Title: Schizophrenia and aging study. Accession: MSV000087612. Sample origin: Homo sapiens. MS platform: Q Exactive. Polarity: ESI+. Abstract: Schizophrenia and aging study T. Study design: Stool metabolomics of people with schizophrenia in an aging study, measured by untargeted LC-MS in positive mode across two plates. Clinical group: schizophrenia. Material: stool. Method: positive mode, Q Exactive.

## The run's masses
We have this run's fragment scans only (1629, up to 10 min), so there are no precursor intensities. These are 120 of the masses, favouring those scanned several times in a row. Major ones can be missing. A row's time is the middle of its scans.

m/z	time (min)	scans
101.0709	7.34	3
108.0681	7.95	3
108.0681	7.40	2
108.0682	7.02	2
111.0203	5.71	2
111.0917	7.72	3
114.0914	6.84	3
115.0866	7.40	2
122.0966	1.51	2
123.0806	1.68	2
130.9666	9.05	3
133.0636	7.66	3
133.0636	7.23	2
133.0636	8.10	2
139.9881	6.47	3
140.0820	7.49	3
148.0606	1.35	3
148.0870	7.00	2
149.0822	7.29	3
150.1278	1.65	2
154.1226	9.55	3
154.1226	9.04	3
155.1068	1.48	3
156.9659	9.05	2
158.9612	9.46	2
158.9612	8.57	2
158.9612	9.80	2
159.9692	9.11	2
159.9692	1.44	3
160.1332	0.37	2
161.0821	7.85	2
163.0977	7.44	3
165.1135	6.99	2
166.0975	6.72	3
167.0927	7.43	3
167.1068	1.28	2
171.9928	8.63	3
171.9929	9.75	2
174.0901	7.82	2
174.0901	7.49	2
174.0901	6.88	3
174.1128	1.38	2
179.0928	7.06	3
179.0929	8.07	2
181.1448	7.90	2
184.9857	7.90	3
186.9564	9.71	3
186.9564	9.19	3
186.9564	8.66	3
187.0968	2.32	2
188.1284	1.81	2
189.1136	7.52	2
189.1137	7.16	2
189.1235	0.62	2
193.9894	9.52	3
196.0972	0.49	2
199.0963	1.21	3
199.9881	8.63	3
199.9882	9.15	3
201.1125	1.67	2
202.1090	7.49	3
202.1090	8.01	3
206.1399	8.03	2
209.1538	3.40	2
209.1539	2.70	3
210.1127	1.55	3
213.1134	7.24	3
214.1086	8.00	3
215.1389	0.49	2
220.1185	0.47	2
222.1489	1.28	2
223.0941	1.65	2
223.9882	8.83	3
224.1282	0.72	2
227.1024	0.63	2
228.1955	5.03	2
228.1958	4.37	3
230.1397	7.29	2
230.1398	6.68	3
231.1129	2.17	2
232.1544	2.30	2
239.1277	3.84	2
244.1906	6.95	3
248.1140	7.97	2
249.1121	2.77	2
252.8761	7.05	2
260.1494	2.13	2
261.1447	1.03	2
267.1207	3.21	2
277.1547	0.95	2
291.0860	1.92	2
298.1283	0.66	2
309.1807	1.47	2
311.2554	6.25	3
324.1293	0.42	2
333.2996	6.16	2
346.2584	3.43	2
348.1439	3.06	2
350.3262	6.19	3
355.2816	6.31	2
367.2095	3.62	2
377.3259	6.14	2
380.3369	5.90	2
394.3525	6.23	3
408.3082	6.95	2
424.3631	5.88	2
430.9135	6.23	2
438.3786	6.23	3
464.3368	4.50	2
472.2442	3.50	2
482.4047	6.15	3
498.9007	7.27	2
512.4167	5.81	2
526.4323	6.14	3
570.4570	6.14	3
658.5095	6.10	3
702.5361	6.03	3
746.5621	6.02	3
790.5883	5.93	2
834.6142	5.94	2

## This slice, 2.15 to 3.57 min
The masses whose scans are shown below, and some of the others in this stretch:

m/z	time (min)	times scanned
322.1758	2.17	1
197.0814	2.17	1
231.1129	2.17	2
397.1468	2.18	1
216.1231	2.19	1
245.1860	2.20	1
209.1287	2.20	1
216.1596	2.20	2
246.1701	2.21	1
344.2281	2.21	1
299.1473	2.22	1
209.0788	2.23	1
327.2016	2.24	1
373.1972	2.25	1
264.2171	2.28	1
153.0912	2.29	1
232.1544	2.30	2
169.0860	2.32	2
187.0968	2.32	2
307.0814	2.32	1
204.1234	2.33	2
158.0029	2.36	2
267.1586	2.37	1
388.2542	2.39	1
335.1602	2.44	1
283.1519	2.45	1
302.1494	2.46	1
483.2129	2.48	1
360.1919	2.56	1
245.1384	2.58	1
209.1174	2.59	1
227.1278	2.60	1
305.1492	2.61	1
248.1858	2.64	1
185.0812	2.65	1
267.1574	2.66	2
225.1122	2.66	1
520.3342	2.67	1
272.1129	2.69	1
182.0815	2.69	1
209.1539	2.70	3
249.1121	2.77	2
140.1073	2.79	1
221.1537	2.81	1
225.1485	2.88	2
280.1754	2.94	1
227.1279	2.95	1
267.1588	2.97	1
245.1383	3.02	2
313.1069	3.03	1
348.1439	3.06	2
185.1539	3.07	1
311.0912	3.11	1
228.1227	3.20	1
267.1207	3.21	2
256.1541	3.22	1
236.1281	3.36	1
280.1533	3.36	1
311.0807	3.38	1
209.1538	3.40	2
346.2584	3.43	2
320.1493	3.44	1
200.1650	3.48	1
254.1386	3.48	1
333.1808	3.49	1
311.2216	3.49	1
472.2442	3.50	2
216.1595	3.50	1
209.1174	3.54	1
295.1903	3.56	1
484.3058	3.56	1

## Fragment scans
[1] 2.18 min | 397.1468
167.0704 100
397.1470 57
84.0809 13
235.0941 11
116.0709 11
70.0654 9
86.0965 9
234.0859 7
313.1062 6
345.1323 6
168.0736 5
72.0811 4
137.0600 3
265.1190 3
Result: Mass differences fit C6H10O5 to 235.0941. By mass alone: 116.0709 C5H10NO2+, 86.0965 C5H12N+, 84.0809 C5H10N+, 70.0654 C4H8N+. No confident formula. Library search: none.

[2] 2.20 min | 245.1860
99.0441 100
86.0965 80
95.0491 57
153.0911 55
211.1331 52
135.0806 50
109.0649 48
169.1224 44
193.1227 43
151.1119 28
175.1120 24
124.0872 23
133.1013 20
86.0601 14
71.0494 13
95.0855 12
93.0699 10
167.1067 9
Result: C12H25N2O3+; most likely C12H24N2O3 as [M+H]+. No structure assigned.
Structure candidates for C12H24N2O3 [M+H]+, most likely first: H-Leu-Ile-OH, CCC(C)C(NC(=O)C(N)CC(C)C)C(=O)O, p=0.06; Leucylleucine, CC(C)CC(N)C(=O)NC(CC(C)C)C(=O)O, p=0.05; something else, p=0.89
Peaks: 169.1224: C10H17O2+ (C2H8N2O lost); 167.1067: C10H15O2+; 153.0911: C9H13O2+; 151.1119: C10H15O+; 135.0806: C9H11O+; 133.1013: C10H13+; 109.0649: C7H9O+; 99.0441: C5H7O2+; 95.0855: C7H11+; 95.0491: C6H7O+; 93.0699: C7H9+; 86.0965: C5H12N+; 86.0601: C4H8NO+; 71.0494: C4H7O+

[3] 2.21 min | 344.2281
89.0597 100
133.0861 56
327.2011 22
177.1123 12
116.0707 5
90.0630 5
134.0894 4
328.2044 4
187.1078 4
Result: heptaethylene glycol, OCCOCCOCCOCCOCCOCCOCCO; C14H30O8, [M+NH4]+. No standard was run.
Structure candidates for C14H30O8 [M+NH4]+, most likely first: heptaethylene glycol, OCCOCCOCCOCCOCCOCCOCCO, p=0.96; something else, p=0.04
Peaks: 327.2011: C14H31O8+ (NH3 lost); 177.1123: C8H17O4+; 133.0861: C6H13O3+; 89.0597: C4H9O2+

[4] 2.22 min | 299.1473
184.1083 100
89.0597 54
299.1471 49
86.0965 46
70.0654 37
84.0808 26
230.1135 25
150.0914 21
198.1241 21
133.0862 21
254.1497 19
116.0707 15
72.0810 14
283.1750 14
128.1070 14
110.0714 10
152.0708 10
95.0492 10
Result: By mass alone: 152.0708 C8H10NO2+, 150.0914 C9H12NO+, 133.0862 C6H13O3+, 128.1070 C7H14NO+, 116.0707 C5H10NO2+, 110.0714 C5H8N3+, 95.0492 C6H7O+, 89.0597 C4H9O2+, 86.0965 C5H12N+, 84.0808 C5H10N+, 72.0810 C4H10N+, 70.0654 C4H8N+. No confident formula. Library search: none.

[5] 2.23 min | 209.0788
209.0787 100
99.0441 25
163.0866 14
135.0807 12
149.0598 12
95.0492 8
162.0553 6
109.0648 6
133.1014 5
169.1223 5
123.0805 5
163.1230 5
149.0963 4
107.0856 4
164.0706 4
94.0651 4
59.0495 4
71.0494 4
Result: Tentative composition C9H14NaO4+. The call may need more than this one scan.
Peaks: 209.0787: C9H14NaO4+ precursor; 149.0598: C9H9O2+; 135.0807: C9H11O+; 123.0805: C8H11O+ (CH3NaO3 lost); 109.0648: C7H9O+; 107.0856: C8H11+; 99.0441: C5H7O2+; 95.0492: C6H7O+; 71.0494: C4H7O+; 59.0495: C3H7O+

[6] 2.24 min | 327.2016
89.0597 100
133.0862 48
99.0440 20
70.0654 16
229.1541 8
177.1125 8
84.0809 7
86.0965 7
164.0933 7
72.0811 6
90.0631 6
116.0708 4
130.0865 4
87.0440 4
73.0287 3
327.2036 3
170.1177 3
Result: Elutes with scan 3, and together they fit one molecule, C14H30O8, as [M+NH4]+ there and [M+H]+ here. Going by this scan only: By mass alone: 133.0862 C6H13O3+, 99.0440 C5H7O2+, 89.0597 C4H9O2+, 86.0965 C5H12N+, 84.0809 C5H10N+, 72.0811 C4H10N+, 70.0654 C4H8N+. No confident formula. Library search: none.

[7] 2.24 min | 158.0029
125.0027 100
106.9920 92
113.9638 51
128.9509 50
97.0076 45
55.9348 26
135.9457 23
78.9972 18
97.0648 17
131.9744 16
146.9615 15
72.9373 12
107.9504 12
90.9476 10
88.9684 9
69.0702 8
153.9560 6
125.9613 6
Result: Likely iron adduct ion: FeC5H10O2+. This scan alone may not settle the call.

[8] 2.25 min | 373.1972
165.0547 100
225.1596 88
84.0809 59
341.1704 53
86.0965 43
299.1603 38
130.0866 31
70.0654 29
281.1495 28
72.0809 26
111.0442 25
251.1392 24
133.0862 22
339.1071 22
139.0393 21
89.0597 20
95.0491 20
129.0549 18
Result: Tentative composition C17H29N2O7+.
Peaks: 341.1704: C16H25N2O6+ (CH4O lost); 299.1603: C14H23N2O5+ (C3H6O2 lost); 281.1495: C14H21N2O4+ (C3H8O3 lost); 251.1392: C13H19N2O3+; 225.1596: C12H21N2O2+; 165.0547: C9H9O3+; 139.0393: C7H7O3+; 133.0862: C6H13O3+; 130.0866: C6H12NO2+; 129.0549: C6H9O3+; 111.0442: C6H7O2+; 95.0491: C6H7O+; 89.0597: C4H9O2+; 86.0965: C5H12N+; 84.0809: C5H10N+; 72.0809: C4H10N+; 70.0654: C4H8N+

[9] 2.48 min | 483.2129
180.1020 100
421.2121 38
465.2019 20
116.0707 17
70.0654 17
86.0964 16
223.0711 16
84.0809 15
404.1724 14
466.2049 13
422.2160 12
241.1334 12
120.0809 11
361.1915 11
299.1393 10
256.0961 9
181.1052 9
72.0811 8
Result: C26H31N2O7+; most likely C26H30N2O7 as [M+H]+. No structure assigned.
Peaks: 465.2019: C26H29N2O6+ (H2O lost); 421.2121: C25H29N2O4+ (CH2O3 lost); 404.1724: C21H26NO7+ (C5H5N lost); 361.1915: C23H25N2O2+; 299.1393: C17H19N2O3+; 256.0961: C15H14NO3+; 241.1334: C15H17N2O+; 223.0711: C10H11N2O4+; 180.1020: C10H14NO2+; 120.0809: C8H10N+; 116.0707: C5H10NO2+; 86.0964: C5H12N+; 84.0809: C5H10N+; 72.0811: C4H10N+; 70.0654: C4H8N+

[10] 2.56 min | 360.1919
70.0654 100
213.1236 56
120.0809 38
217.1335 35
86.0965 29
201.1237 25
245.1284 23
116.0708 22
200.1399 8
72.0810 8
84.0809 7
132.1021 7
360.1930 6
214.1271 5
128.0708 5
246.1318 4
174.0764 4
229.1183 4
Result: Tentatively Phe-Pro-Pro, NC(Cc1ccccc1)C(=O)N1CCCC1C(=O)N1CCCC1C(=O)O or a related isomer (C19H25N3O4, [M+H]+). Class: Polypeptides.
Peaks: 360.1930: C19H26N3O4+ precursor; 245.1284: C14H17N2O2+; 229.1183: C10H17N2O4+; 217.1335: C13H17N2O+; 213.1236: C10H17N2O3+; 201.1237: C9H17N2O3+; 200.1399: C9H18N3O2+; 174.0764: C7H12NO4+; 132.1021: C6H14NO2+; 128.0708: C6H10NO2+; 120.0809: C8H10N+; 116.0708: C5H10NO2+; 86.0965: C5H12N+; 84.0809: C5H10N+; 72.0810: C4H10N+; 70.0654: C4H8N+

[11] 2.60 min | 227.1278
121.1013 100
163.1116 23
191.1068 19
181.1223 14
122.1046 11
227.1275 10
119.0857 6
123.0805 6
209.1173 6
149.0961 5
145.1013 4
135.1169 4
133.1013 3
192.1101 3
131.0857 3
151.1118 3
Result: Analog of 2-Methyl-3-methoxy-4-phenylbutyric acid (COC(Cc1ccccc1)C(C)C(=O)O); mass difference +18.0106, +H2O. Ion formula C12H19O4+. The formula is firmer than the structure.
Peaks: 227.1275: C12H19O4+ precursor; 209.1173: C12H17O3+ (H2O lost); 191.1068: C12H15O2+ (2 H2O lost); 181.1223: C11H17O2+ (CH2O2 lost); 163.1116: C11H15O+ (CH2O2 + H2O lost); 149.0961: C10H13O+ (C2H6O3 lost); 145.1013: C11H13+; 135.1169: C10H15+ (C2H4O4 lost); 131.0857: C10H11+; 123.0805: C8H11O+; 121.1013: C9H13+; 119.0857: C9H11+

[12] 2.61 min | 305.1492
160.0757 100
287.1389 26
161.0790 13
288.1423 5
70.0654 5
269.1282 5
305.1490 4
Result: C16H21N2O4+; most likely C16H20N2O4 as [M+H]+. No structure assigned. Class: Indoles and derivatives.
Structure candidates for C16H20N2O4 [M+H]+, most likely first: O=C(O)CCCCC(=O)NCCc1c[nH]c2ccc(O)cc12 (in silico), p=0.20; something else, p=0.80
Peaks: 305.1490: C16H21N2O4+ precursor; 287.1389: C16H19N2O3+ (H2O lost); 269.1282: C16H17N2O2+ (2 H2O lost); 160.0757: C10H10NO+; 70.0654: C4H8N+

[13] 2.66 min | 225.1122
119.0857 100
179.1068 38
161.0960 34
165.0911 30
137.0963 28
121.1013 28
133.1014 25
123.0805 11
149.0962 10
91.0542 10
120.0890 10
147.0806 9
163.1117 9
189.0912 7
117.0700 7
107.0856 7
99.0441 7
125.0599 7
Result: The ion is C12H17O4+.
Peaks: 189.0912: C12H13O2+ (2 H2O lost); 179.1068: C11H15O2+ (CH2O2 lost); 165.0911: C10H13O2+ (C2H4O2 lost); 163.1117: C11H15O+ (CH2O3 lost); 161.0960: C11H13O+ (CH2O2 + H2O lost); 149.0962: C10H13O+ (C2H4O3 lost); 147.0806: C10H11O+ (C2H6O3 lost); 137.0963: C9H13O+ (C3H4O3 lost); 133.1014: C10H13+ (C2H4O4 lost); 125.0599: C7H9O2+; 123.0805: C8H11O+; 121.1013: C9H13+; 119.0857: C9H11+; 117.0700: C9H9+; 107.0856: C8H11+; 99.0441: C5H7O2+; 91.0542: C7H7+

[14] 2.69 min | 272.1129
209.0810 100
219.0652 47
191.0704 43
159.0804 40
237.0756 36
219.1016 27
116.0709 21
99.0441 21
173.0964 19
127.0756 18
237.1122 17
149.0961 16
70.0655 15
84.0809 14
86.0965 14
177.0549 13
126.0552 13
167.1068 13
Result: The ion is C12H18NO6+.
Peaks: 237.0756: C12H13O5+ (H2O + NH3 lost); 219.0652: C12H11O4+ (2 H2O + NH3 lost); 209.0810: C11H13O4+ (CH5NO2 lost); 191.0704: C11H11O3+; 177.0549: C10H9O3+; 167.1068: C10H15O2+; 159.0804: C11H11O+; 149.0961: C10H13O+; 127.0756: C7H11O2+; 99.0441: C5H7O2+

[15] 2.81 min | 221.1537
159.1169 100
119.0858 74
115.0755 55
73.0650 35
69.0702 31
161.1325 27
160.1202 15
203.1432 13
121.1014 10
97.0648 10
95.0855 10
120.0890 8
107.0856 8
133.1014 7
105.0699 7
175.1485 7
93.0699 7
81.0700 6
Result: The ion is C14H21O2+.
Peaks: 203.1432: C14H19O+ (H2O lost); 175.1485: C13H19+ (CH2O2 lost); 161.1325: C12H17+ (C2H4O2 lost); 159.1169: C12H15+ (C2H6O2 lost); 133.1014: C10H13+ (C4H8O2 lost); 121.1014: C9H13+; 119.0858: C9H11+; 115.0755: C6H11O2+; 107.0856: C8H11+; 105.0699: C8H9+; 97.0648: C6H9O+; 95.0855: C7H11+; 93.0699: C7H9+; 81.0700: C6H9+; 73.0650: C4H9O+; 69.0702: C5H9+

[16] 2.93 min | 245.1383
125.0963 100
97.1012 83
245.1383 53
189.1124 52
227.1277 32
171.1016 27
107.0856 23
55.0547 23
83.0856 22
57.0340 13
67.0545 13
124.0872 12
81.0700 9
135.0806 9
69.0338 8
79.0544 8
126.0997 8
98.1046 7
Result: Level 3: related to the [M+H]+ ion of Azelaic acid, O=C(O)CCCCCCCC(=O)O, with +C3H4O (+56.0262 Da). That gives C12H20O5 ([M+H]+). The scaffold is a hypothesis.
Peaks: 245.1383: C12H21O5+ precursor; 227.1277: C12H19O4+ (H2O lost); 189.1124: C9H17O4+ (C3H4O lost); 171.1016: C9H15O3+ (C3H6O2 lost); 135.0806: C9H11O+; 125.0963: C8H13O+; 107.0856: C8H11+; 97.1012: C7H13+; 83.0856: C6H11+; 81.0700: C6H9+; 79.0544: C6H7+; 69.0338: C4H5O+; 67.0545: C5H7+; 55.0547: C4H7+

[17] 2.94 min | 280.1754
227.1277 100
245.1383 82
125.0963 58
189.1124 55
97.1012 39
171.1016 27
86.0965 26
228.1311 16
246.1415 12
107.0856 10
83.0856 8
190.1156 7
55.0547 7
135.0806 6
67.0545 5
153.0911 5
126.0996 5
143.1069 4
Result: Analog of MG 9:1;O2; mass difference +17.0265, +H3N. That gives C12H26NO6+. Treat the relationship as a lead only.
Peaks: 245.1383: C12H21O5+ (H2O + NH3 lost); 227.1277: C12H19O4+ (2 H2O + NH3 lost); 189.1124: C9H17O4+ (C3H9NO2 lost); 171.1016: C9H15O3+; 153.0911: C9H13O2+; 143.1069: C8H15O2+; 135.0806: C9H11O+; 125.0963: C8H13O+; 107.0856: C8H11+; 97.1012: C7H13+; 86.0965: C5H12N+; 83.0856: C6H11+; 67.0545: C5H7+; 55.0547: C4H7+

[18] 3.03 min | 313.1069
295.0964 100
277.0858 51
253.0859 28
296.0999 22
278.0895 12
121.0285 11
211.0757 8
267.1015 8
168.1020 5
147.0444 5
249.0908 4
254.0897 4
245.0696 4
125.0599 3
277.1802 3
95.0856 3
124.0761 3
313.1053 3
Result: C18H17O5+; most likely C18H16O5 as [M+H]+. No structure assigned.
Peaks: 313.1053: C18H17O5+ precursor; 295.0964: C18H15O4+ (H2O lost); 277.0858: C18H13O3+ (2 H2O lost); 267.1015: C17H15O3+ (CH2O2 lost); 253.0859: C16H13O3+ (C2H4O2 lost); 249.0908: C17H13O2+ (CH2O2 + H2O lost); 211.0757: C14H11O2+; 147.0444: C9H7O2+; 121.0285: C7H5O2+

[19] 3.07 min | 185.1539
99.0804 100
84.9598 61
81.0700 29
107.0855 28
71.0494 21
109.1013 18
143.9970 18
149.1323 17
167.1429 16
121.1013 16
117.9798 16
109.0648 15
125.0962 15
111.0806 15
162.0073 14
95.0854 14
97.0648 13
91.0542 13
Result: C11H21O2+; most likely C11H20O2 as [M+H]+. No structure assigned.
Peaks: 167.1429: C11H19O+ (H2O lost); 149.1323: C11H17+ (2 H2O lost); 125.0962: C8H13O+ (C3H8O lost); 121.1013: C9H13+; 111.0806: C7H11O+ (C4H10O lost); 109.1013: C8H13+ (C3H8O2 lost); 107.0855: C8H11+; 99.0804: C6H11O+ (C5H10O lost); 97.0648: C6H9O+ (C5H12O lost); 95.0854: C7H11+ (C4H10O2 lost); 91.0542: C7H7+; 81.0700: C6H9+; 71.0494: C4H7O+

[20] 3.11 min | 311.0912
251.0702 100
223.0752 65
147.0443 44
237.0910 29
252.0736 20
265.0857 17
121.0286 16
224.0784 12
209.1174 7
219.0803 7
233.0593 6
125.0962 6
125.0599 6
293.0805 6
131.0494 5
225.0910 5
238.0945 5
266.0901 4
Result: The ion is C18H15O5+.
Peaks: 293.0805: C18H13O4+ (H2O lost); 265.0857: C17H13O3+ (CH2O2 lost); 251.0702: C16H11O3+ (C2H4O2 lost); 237.0910: C16H13O2+ (C2H2O3 lost); 233.0593: C16H9O2+ (C2H6O3 lost); 225.0910: C15H13O2+ (C3H2O3 lost); 223.0752: C15H11O2+ (C3H4O3 lost); 219.0803: C16H11O+ (C2H4O4 lost); 147.0443: C9H7O2+; 131.0494: C9H7O+; 125.0599: C7H9O2+; 121.0286: C7H5O2+

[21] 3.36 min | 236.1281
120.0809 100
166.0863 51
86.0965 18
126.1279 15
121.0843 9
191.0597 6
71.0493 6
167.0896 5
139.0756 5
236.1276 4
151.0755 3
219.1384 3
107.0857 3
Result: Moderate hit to Phe-C4:0, CCCC(=O)NC(Cc1ccccc1)C(=O)O; C13H17NO3 as [M+H]+. The formula is firmer than the structure.
Peaks: 236.1276: C13H18NO3+ precursor; 166.0863: C9H12NO2+ (C4H6O lost); 120.0809: C8H10N+; 107.0857: C8H11+; 71.0493: C4H7O+

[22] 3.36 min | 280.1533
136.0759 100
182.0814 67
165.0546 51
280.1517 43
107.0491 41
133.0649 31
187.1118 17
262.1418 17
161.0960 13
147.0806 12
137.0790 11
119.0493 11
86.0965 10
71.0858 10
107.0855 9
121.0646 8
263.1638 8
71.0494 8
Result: Mass differences fit H2O to 262.1418. Formula candidates: C15H22NO4+, score 0.79. Assuming C15H22NO4+: fragment formulas: 187.1118 C13H15O+, 182.0814 C9H12NO3+, 165.0546 C9H9O3+, 161.0960 C11H13O+, 147.0806 C10H11O+, 136.0759 C8H10NO+, 133.0649 C9H9O+, 121.0646 C8H9O+, 119.0493 C8H7O+, 107.0855 C8H11+, 107.0491 C7H7O+, 86.0965 C5H12N+, 71.0858 C5H11+, 71.0494 C4H7O+. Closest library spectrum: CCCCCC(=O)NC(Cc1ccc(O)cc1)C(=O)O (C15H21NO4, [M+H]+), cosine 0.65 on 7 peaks; too weak to name it. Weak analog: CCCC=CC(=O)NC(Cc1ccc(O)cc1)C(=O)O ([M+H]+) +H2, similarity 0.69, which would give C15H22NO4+.

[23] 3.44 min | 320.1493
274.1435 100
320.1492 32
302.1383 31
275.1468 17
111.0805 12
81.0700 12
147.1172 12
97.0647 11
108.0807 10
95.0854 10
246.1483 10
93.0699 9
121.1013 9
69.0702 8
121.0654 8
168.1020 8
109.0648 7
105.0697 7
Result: C17H22NO5+; most likely C17H21NO5 as [M+H]+. No structure assigned.
Structure candidates for C17H21NO5 [M+H]+, most likely first: C=C1CC(C2CCC3N2C(=O)CCC32CC(C)C(=O)O2)OC1=O, p=0.07; Microansamycin B, CC1CC2OC2CCC2CC(=O)C=C3NC(=O)C(C)(C1=O)C32O, p=0.05; Microansamycin A, CC1CC(O)C2CCC3CC(=O)C=C4NC(=O)C(C)(C1=O)C43O2, p=0.04; something else, p=0.84
Peaks: 320.1492: C17H22NO5+ precursor; 302.1383: C17H20NO4+ (H2O lost); 274.1435: C16H20NO3+ (CH2O2 lost); 246.1483: C15H20NO2+ (C2H2O3 lost); 168.1020: C9H14NO2+; 147.1172: C11H15+; 121.1013: C9H13+; 121.0654: C8H9O+; 111.0805: C7H11O+; 109.0648: C7H9O+; 108.0807: C7H10N+; 105.0697: C8H9+; 97.0647: C6H9O+; 95.0854: C7H11+; 93.0699: C7H9+; 81.0700: C6H9+; 69.0702: C5H9+

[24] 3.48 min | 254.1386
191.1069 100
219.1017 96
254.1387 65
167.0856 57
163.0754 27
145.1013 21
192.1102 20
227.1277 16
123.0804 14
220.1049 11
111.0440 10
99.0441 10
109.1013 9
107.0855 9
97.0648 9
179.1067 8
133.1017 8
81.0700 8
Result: C13H20NO4+; most likely C13H16O4 as [M+NH4]+. No structure assigned.
Structure candidates for C13H16O4 [M+NH4]+, most likely first: Ibuprofen carboxy acid, CC(Cc1ccc(C(C)C(=O)O)cc1)C(=O)O, p=0.48; something else, p=0.52
Peaks: 254.1387: C13H20NO4+ precursor; 227.1277: C12H19O4+ (HCN lost); 219.1017: C13H15O3+ (H2O + NH3 lost); 191.1069: C12H15O2+ (CH5NO2 lost); 179.1067: C11H15O2+ (C2H5NO2 lost); 163.0754: C10H11O2+ (C3H9NO2 lost); 145.1013: C11H13+; 133.1017: C10H13+; 123.0804: C8H11O+; 111.0440: C6H7O2+; 109.1013: C8H13+; 107.0855: C8H11+; 99.0441: C5H7O2+; 97.0648: C6H9O+; 81.0700: C6H9+

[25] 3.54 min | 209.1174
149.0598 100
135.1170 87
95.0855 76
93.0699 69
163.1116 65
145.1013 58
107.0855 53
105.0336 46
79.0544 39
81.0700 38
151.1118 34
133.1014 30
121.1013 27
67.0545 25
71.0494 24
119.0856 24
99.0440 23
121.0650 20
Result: Level 3: related to the [M+H]+ ion of Dihydroactinidiolide, CC1(C)CCCC2(C)OC(=O)C=C12, with +CO (+27.9949 Da). Likely C12H16O3, observed as [M+H]+. The link is tentative.
Peaks: 163.1116: C11H15O+ (CH2O2 lost); 149.0598: C9H9O2+ (C3H8O lost); 145.1013: C11H13+ (CH2O2 + H2O lost); 135.1170: C10H15+ (C2H2O3 lost); 121.1013: C9H13+ (C3H4O3 lost); 121.0650: C8H9O+ (C4H8O2 lost); 119.0856: C9H11+ (C3H6O3 lost); 107.0855: C8H11+; 105.0336: C7H5O+; 95.0855: C7H11+; 93.0699: C7H9+; 81.0700: C6H9+; 79.0544: C6H7+; 71.0494: C4H7O+; 67.0545: C5H7+

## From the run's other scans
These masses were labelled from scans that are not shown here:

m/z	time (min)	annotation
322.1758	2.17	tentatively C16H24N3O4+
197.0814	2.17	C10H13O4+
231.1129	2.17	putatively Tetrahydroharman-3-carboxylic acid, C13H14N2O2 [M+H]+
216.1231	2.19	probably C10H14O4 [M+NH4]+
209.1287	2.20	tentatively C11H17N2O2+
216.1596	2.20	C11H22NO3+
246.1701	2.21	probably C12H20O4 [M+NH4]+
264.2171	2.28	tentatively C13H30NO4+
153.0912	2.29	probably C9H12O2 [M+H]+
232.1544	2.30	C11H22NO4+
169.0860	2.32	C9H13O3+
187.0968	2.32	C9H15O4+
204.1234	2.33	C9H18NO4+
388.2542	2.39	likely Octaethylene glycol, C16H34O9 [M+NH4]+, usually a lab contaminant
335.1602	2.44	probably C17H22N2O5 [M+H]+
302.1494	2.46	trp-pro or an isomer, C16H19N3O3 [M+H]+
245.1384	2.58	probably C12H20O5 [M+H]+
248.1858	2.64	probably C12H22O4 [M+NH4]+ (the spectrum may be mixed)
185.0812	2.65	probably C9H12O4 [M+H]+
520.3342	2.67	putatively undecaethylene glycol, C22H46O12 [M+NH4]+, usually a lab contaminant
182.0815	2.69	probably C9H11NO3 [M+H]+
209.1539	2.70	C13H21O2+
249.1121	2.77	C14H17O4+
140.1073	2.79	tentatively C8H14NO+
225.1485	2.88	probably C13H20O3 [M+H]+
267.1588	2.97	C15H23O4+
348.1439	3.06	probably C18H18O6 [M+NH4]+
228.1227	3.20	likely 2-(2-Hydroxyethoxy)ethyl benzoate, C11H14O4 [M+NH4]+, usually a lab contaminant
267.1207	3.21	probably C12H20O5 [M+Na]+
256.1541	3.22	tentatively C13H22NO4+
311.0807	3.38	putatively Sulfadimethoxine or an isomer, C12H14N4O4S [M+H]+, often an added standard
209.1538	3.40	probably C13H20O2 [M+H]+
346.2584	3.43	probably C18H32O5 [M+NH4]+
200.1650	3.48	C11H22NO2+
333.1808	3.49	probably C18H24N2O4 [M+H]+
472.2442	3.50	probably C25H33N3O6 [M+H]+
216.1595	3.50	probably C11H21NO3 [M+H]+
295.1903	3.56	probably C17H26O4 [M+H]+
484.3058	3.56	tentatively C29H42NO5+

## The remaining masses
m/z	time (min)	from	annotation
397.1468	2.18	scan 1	unknown
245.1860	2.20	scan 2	probably C12H24N2O3 [M+H]+
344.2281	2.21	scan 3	heptaethylene glycol, C14H30O8 [M+NH4]+, usually a lab contaminant
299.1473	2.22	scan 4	unknown
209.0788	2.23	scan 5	tentatively C9H14NaO4+
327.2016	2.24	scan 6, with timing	probably [M+H]+ of the molecule that gives 344.2281 (heptaethylene glycol), usually a lab contaminant
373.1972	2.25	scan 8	tentatively C17H29N2O7+
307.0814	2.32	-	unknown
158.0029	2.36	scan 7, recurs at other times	probably an iron adduct ion (perhaps background, or a peak's tail)
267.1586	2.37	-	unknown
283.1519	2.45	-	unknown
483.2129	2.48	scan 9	probably C26H30N2O7 [M+H]+
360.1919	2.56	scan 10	tentatively Phe-Pro-Pro or an isomer, C19H25N3O4 [M+H]+
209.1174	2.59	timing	probably [M+H-2H2O]+ of the molecule that gives 245.1384 (C12H20O5)
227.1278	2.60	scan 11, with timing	probably [M+H-H2O]+ of the molecule that gives 245.1384 (C12H20O5)
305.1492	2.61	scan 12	probably C16H20N2O4 [M+H]+
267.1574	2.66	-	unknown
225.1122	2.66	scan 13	C12H17O4+
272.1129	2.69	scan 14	C12H18NO6+
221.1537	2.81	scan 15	C14H21O2+
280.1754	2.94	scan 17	C12H26NO6+
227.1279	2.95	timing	probably [M+H-H2O]+ of the molecule that gives 245.1383 (C12H20O5)
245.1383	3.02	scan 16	probably C12H20O5 [M+H]+
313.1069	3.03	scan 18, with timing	probably [M+H-H2O]+ of the molecule that gives 348.1439 (C18H18O6)
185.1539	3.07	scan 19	probably C11H20O2 [M+H]+
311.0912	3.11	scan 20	C18H15O5+
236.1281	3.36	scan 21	tentatively Phe-C4:0 or an isomer, C13H17NO3 [M+H]+
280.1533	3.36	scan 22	unknown
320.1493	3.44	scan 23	probably C17H21NO5 [M+H]+
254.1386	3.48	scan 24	probably C13H16O4 [M+NH4]+
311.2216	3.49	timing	probably [M+H-H2O]+ of the molecule that gives 346.2584 (C18H32O5)
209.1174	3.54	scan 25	probably C12H16O3 [M+H]+

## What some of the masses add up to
- At 2.21 min, 2 masses probably come from one molecule, heptaethylene glycol (C14H30O8), usually a lab contaminant: 344.2281 [M+NH4]+ and 327.2016 [M+H]+.
- At 2.58 min, 3 masses probably come from one molecule, C12H20O5: 245.1384 [M+H]+, 227.1278 [M+H-H2O]+ and 209.1174 [M+H-2H2O]+.
- At 3.02 min, 2 masses probably come from one molecule, C12H20O5: 245.1383 [M+H]+ and 227.1279 [M+H-H2O]+.
- At 3.06 min, 2 masses probably come from one molecule, C18H18O6: 348.1439 [M+NH4]+ and 313.1069 [M+H-H2O]+.
- At 3.43 min, 2 masses probably come from one molecule, C18H32O5: 346.2584 [M+NH4]+ and 311.2216 [M+H-H2O]+.